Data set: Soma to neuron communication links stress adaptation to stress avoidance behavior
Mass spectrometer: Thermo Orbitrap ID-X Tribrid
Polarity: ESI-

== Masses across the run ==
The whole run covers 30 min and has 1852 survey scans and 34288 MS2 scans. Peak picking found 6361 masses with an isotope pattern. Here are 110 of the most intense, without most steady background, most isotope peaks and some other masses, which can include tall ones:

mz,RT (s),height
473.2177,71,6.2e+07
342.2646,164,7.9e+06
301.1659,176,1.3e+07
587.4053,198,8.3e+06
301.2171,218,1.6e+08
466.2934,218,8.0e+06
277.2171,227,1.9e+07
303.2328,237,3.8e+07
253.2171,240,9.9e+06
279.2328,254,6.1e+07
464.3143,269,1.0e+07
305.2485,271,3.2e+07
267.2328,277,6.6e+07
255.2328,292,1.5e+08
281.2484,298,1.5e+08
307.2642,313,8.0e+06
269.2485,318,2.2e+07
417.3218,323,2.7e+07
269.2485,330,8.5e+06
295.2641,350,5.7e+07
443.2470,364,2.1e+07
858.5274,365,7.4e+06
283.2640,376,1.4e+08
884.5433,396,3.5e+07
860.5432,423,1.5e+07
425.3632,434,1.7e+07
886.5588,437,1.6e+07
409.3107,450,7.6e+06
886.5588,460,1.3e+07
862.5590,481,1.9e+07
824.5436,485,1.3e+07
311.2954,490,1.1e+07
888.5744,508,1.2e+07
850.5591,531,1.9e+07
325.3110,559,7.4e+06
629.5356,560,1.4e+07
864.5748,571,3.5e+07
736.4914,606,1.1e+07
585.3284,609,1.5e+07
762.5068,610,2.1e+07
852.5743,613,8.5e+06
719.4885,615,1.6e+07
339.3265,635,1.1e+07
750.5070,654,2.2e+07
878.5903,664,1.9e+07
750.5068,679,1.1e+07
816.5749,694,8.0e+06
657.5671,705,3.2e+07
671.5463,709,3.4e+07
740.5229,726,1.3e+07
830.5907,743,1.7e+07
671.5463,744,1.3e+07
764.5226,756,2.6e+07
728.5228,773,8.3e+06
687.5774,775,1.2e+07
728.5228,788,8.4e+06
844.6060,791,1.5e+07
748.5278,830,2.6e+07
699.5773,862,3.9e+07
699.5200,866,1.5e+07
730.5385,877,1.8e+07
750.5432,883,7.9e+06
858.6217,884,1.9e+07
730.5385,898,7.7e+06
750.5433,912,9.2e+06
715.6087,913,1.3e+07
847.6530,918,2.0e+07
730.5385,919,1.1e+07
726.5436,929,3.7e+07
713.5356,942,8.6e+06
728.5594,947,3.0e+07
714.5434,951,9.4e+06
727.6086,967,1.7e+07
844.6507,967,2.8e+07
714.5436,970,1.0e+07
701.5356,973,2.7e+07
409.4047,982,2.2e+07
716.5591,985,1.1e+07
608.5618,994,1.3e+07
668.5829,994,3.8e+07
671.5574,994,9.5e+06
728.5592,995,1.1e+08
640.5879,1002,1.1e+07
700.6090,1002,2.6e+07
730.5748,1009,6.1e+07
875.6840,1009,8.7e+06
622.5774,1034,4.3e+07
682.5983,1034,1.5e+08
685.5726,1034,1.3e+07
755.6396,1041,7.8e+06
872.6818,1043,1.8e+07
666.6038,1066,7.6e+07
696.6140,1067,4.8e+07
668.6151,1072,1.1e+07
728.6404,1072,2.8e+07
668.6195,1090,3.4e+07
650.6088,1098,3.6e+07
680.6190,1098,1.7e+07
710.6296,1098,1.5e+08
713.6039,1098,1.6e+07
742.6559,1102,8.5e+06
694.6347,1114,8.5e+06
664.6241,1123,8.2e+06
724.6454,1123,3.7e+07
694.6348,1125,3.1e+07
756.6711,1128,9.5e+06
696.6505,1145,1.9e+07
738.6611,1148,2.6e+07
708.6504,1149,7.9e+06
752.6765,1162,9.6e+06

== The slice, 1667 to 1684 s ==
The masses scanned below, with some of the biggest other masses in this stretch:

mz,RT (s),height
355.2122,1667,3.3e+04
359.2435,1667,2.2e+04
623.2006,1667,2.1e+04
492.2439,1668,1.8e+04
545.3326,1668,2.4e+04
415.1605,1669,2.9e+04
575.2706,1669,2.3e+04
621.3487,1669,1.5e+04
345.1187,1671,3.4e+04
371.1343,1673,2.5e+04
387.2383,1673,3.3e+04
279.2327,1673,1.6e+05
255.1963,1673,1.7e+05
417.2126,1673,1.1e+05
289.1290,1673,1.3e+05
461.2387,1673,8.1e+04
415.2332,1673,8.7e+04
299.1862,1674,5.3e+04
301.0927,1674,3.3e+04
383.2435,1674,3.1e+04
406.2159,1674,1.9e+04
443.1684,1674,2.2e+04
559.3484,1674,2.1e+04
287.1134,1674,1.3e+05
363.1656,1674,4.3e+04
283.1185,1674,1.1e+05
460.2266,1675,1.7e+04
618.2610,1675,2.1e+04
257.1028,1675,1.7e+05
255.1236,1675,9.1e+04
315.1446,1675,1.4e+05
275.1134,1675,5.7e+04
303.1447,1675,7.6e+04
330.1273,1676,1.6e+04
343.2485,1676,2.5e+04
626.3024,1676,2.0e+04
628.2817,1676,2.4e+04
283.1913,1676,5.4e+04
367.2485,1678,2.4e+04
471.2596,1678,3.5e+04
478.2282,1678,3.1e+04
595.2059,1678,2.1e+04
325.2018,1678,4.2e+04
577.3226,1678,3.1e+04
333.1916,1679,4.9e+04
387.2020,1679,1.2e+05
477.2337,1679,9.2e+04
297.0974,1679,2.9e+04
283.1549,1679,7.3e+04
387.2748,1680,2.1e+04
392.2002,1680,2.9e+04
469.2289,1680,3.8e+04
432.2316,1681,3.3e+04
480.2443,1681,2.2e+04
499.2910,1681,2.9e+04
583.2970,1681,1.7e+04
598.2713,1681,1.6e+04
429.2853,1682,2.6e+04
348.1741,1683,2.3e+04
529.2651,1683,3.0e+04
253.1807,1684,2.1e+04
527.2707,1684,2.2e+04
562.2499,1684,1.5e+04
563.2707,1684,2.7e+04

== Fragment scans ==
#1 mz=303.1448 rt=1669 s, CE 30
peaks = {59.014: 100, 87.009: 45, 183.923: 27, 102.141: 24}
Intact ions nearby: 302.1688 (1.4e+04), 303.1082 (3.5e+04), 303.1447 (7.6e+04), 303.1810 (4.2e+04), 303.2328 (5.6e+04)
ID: Best ion formula, uncertain: C14H23O7-. The spectrum may be mixed.
Annotated peaks: 59.014: C2H3O2- | 87.009: C3H3O3-

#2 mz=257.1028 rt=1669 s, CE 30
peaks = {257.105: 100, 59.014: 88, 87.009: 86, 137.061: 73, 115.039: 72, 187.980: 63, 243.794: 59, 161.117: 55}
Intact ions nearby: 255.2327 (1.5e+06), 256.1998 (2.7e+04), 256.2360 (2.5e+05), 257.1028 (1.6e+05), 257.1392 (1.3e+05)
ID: Best ion formula, uncertain: C12H17O6-. The spectrum may be mixed.
Annotated peaks: 59.014: C2H3O2- | 87.009: C3H3O3- | 115.039: C5H7O3- | 137.061: C8H9O2- | 257.105: C12H17O6- (precursor)

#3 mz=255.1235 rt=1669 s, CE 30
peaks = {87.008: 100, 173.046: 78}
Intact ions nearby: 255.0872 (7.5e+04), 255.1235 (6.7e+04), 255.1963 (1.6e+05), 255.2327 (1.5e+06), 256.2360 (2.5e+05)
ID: Best ion formula, uncertain: C13H19O5-. The spectrum may be mixed.
Annotated peaks: 87.008: C3H3O3- | 173.046: C7H9O5-

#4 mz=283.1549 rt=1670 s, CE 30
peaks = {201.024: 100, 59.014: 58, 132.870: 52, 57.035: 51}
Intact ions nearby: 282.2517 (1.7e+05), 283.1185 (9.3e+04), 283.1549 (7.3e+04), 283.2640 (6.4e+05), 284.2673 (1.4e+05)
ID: Best ion formula, uncertain: C15H23O5-. The spectrum may be mixed.

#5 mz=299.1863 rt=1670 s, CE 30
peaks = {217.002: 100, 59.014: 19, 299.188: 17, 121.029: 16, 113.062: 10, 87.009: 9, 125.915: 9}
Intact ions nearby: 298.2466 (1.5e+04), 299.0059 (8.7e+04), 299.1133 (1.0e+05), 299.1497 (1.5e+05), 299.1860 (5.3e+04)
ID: Best ion formula, uncertain: C16H27O5-. Another ion of the same compound would help confirm this. Some main peaks are unassigned, so the spectrum may be mixed. The spectrum may be mixed.

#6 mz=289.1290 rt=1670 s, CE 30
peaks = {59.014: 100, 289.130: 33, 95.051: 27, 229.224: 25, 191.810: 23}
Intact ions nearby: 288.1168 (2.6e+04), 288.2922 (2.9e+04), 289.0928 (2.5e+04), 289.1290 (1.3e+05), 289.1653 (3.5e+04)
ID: Best ion formula, uncertain: C13H21O7-.
Annotated peaks: 59.014: C2H3O2- | 95.051: C6H7O- | 289.130: C13H21O7- (precursor)
Ranked candidates for C13H22O7 [M-H]-: 3-(2-acetyloxy-6-hydroxyoctan-4-yl)oxy-3-oxopropanoic acid, CCC(O)CC(CC(C)OC(C)=O)OC(=O)CC(=O)O 9% | (6-acetyloxy-3,7-dihydroxy-5,5-dimethyloxocan-4-yl) acetate, CC(=O)OC1C(O)COCC(O)C(OC(C)=O)C1(C)C 5% | none of these 86%

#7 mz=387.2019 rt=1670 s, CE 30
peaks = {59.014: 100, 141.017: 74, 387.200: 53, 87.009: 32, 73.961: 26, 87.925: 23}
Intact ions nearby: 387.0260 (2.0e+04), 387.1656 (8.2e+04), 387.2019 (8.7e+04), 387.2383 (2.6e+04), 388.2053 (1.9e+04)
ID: Best ion formula, uncertain: C19H31O8-. The spectrum may be mixed.
Annotated peaks: 59.014: C2H3O2- | 87.009: C3H3O3- | 387.200: C19H31O8- (precursor)

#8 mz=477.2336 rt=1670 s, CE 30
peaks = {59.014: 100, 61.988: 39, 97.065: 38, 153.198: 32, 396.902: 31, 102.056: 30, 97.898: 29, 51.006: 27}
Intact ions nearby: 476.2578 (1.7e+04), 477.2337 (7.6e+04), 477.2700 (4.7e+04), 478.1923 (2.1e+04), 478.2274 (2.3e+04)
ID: Best ion formula, uncertain: C22H37O11-. This scan alone may not settle the call. Some main peaks are unassigned, so the spectrum may be mixed. The spectrum may be mixed.

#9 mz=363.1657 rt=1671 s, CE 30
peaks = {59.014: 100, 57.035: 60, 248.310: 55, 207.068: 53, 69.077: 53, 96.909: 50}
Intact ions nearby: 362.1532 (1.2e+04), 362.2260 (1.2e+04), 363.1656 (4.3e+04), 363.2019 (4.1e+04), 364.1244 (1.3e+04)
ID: Best ion formula, uncertain: C16H27O9-. This scan alone may not settle the call. Some main peaks are unassigned, so the spectrum may be mixed. The spectrum may be mixed.

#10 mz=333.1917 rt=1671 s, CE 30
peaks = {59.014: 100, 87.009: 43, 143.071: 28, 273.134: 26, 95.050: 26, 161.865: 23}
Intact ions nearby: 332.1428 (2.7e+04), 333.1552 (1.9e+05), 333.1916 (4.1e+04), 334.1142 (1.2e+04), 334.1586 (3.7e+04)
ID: Best ion formula, uncertain: C16H29O7-. This scan alone may not settle the call. The spectrum may be mixed.
Annotated peaks: 59.014: C2H3O2- | 87.009: C3H3O3- | 95.050: C6H7O- | 143.071: C7H11O3- | 273.134: C13H21O6-

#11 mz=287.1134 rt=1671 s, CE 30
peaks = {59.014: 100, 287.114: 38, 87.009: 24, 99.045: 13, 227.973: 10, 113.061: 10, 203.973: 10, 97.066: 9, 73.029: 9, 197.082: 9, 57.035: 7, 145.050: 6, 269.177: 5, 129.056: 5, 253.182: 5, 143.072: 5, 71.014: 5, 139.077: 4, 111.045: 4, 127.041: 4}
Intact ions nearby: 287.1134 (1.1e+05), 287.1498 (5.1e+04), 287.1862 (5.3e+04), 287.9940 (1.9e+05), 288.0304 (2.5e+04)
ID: Best ion formula, uncertain: C13H19O7-. The spectrum may be mixed.
Annotated peaks: 57.035: C3H5O- | 59.014: C2H3O2- | 71.014: C3H3O2- | 73.029: C3H5O2- | 87.009: C3H3O3- | 97.066: C6H9O- | 99.045: C5H7O2- | 111.045: C6H7O2- | 113.061: C6H9O2- | 127.041: C6H7O3- | 129.056: C6H9O3- | 139.077: C8H11O2- | 143.072: C7H11O3- | 145.050: C6H9O4- | 197.082: C10H13O4- | 287.114: C13H19O7- (precursor)

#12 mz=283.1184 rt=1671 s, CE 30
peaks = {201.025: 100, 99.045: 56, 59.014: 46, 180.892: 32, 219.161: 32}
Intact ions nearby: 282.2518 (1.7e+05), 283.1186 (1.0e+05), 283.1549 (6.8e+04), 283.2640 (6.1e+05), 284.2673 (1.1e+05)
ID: Best ion formula, uncertain: C14H19O6-. The spectrum may be mixed.

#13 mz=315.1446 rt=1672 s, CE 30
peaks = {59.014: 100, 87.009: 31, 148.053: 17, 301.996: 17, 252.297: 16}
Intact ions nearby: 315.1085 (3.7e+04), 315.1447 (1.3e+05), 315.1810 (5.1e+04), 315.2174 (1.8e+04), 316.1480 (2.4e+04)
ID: Best ion formula, uncertain: C15H23O7-. This scan alone may not settle the call.
Annotated peaks: 59.014: C2H3O2- | 87.009: C3H3O3- | 148.053: C9H8O2-•

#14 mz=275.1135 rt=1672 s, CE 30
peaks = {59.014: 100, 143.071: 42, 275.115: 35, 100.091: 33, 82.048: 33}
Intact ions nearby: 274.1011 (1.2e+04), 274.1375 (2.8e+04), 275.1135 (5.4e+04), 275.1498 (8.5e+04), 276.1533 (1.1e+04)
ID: Best ion formula, uncertain: C12H19O7-. The spectrum may be mixed.
Annotated peaks: 59.014: C2H3O2- | 143.071: C7H11O3- | 275.115: C12H19O7- (precursor)

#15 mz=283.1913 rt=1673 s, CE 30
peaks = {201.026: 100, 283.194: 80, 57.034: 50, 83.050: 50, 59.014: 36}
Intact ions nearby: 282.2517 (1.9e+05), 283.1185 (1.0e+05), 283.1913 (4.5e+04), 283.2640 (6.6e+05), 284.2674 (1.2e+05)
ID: Composition C16H27O4-; not identified further. This scan alone may not settle the call. The spectrum may be mixed.
Annotated peaks: 57.034: C3H5O- | 59.014: C2H3O2- | 83.050: C5H7O- | 283.194: C16H27O4- (precursor)

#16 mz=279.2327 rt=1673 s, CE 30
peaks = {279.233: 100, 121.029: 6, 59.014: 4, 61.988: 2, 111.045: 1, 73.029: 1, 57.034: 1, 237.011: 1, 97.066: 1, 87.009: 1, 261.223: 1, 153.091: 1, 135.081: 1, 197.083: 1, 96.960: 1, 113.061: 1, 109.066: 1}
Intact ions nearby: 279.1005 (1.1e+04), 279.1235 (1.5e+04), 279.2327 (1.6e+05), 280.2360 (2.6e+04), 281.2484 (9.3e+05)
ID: Composition C18H31O2-; not identified further.

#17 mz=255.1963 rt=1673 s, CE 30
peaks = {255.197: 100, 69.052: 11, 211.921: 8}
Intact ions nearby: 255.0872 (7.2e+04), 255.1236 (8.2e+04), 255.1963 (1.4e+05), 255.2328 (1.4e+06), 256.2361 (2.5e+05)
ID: Best ion formula, uncertain: C15H27O3-. This scan alone may not settle the call. The spectrum may be mixed.

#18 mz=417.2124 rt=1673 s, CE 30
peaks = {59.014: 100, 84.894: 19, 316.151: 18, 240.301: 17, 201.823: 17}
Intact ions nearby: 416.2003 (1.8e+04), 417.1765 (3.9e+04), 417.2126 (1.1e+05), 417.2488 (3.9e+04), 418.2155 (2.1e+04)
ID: Composition C20H33O9-; not identified further. This scan alone may not settle the call.
Annotated peaks: 59.014: C2H3O2-

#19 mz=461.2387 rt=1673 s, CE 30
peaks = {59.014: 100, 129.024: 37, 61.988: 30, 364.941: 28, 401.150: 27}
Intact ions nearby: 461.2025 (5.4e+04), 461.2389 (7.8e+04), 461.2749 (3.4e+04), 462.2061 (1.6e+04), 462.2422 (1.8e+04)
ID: Best ion formula, uncertain: C22H37O10-. This scan alone may not settle the call. Some main peaks are unassigned, so the spectrum may be mixed. The spectrum may be mixed.

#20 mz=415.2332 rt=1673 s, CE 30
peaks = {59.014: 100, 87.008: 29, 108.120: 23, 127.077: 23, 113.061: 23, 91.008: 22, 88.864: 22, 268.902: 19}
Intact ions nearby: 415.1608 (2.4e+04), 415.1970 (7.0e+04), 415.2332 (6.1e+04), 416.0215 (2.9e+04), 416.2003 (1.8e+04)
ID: Best ion formula, uncertain: C21H35O8-. The spectrum may be mixed.
Annotated peaks: 59.014: C2H3O2- | 87.008: C3H3O3- | 113.061: C6H9O2- | 127.077: C7H11O2-

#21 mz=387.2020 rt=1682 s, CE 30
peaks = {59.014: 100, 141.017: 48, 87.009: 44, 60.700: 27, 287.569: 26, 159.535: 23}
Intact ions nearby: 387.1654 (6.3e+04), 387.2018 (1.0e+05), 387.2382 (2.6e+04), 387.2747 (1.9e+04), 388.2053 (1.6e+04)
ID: Best ion formula, uncertain: C19H31O8-. The spectrum may be mixed.
Annotated peaks: 59.014: C2H3O2- | 87.009: C3H3O3-

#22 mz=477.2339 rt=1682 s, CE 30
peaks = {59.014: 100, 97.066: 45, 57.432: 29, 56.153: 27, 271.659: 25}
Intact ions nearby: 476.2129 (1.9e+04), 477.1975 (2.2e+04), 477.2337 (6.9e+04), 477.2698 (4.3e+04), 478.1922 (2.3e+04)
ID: Best ion formula, uncertain: C22H37O11-. The spectrum may be mixed.
Annotated peaks: 59.014: C2H3O2- | 97.066: C6H9O-

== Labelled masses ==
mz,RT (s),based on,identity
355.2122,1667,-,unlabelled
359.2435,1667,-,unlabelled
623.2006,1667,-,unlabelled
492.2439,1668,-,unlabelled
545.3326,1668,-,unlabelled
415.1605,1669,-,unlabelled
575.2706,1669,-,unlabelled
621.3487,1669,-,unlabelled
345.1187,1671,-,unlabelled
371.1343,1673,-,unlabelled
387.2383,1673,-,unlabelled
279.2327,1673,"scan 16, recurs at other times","probably C18H31O2- (perhaps background, or a peak's tail)"
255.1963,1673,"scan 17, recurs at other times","tentatively C15H27O3- (the spectrum may be mixed) (perhaps background, or a peak's tail)"
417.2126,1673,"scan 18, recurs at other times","probably C20H33O9- (perhaps background, or a peak's tail)"
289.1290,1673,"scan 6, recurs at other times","tentatively C13H21O7- (perhaps background, or a peak's tail)"
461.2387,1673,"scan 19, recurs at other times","tentatively C22H37O10- (the spectrum may be mixed) (perhaps background, or a peak's tail)"
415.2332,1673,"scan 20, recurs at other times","tentatively C21H35O8- (the spectrum may be mixed) (perhaps background, or a peak's tail)"
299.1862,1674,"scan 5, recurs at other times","tentatively C16H27O5- (the spectrum may be mixed) (perhaps background, or a peak's tail)"
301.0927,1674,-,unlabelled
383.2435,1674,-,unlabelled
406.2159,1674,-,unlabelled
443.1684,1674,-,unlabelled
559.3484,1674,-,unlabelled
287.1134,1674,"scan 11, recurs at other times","tentatively C13H19O7- (the spectrum may be mixed) (perhaps background, or a peak's tail)"
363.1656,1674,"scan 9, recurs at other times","tentatively C16H27O9- (the spectrum may be mixed) (perhaps background, or a peak's tail)"
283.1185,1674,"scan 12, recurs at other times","tentatively C14H19O6- (the spectrum may be mixed) (perhaps background, or a peak's tail)"
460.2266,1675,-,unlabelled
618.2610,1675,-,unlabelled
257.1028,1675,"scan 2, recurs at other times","tentatively C12H17O6- (the spectrum may be mixed) (perhaps background, or a peak's tail)"
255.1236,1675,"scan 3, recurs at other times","tentatively C13H19O5- (the spectrum may be mixed) (perhaps background, or a peak's tail)"
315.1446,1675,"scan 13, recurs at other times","tentatively C15H23O7- (perhaps background, or a peak's tail)"
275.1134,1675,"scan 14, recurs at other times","tentatively C12H19O7- (the spectrum may be mixed) (perhaps background, or a peak's tail)"
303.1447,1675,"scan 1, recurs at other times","tentatively C14H23O7- (the spectrum may be mixed) (perhaps background, or a peak's tail)"
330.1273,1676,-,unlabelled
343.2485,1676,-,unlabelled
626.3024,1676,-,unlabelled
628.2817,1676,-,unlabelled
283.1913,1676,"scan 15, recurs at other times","probably C16H27O4- (the spectrum may be mixed) (perhaps background, or a peak's tail)"
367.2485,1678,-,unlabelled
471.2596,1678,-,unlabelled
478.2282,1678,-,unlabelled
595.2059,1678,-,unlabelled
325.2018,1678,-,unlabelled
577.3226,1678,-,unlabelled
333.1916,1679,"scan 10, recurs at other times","tentatively C16H29O7- (the spectrum may be mixed) (perhaps background, or a peak's tail)"
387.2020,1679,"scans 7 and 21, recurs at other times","tentatively C19H31O8- (the spectrum may be mixed) (perhaps background, or a peak's tail)"
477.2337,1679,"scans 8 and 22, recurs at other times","tentatively C22H37O11- (the spectrum may be mixed) (perhaps background, or a peak's tail)"
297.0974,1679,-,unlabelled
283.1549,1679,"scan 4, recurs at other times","tentatively C15H23O5- (the spectrum may be mixed) (perhaps background, or a peak's tail)"
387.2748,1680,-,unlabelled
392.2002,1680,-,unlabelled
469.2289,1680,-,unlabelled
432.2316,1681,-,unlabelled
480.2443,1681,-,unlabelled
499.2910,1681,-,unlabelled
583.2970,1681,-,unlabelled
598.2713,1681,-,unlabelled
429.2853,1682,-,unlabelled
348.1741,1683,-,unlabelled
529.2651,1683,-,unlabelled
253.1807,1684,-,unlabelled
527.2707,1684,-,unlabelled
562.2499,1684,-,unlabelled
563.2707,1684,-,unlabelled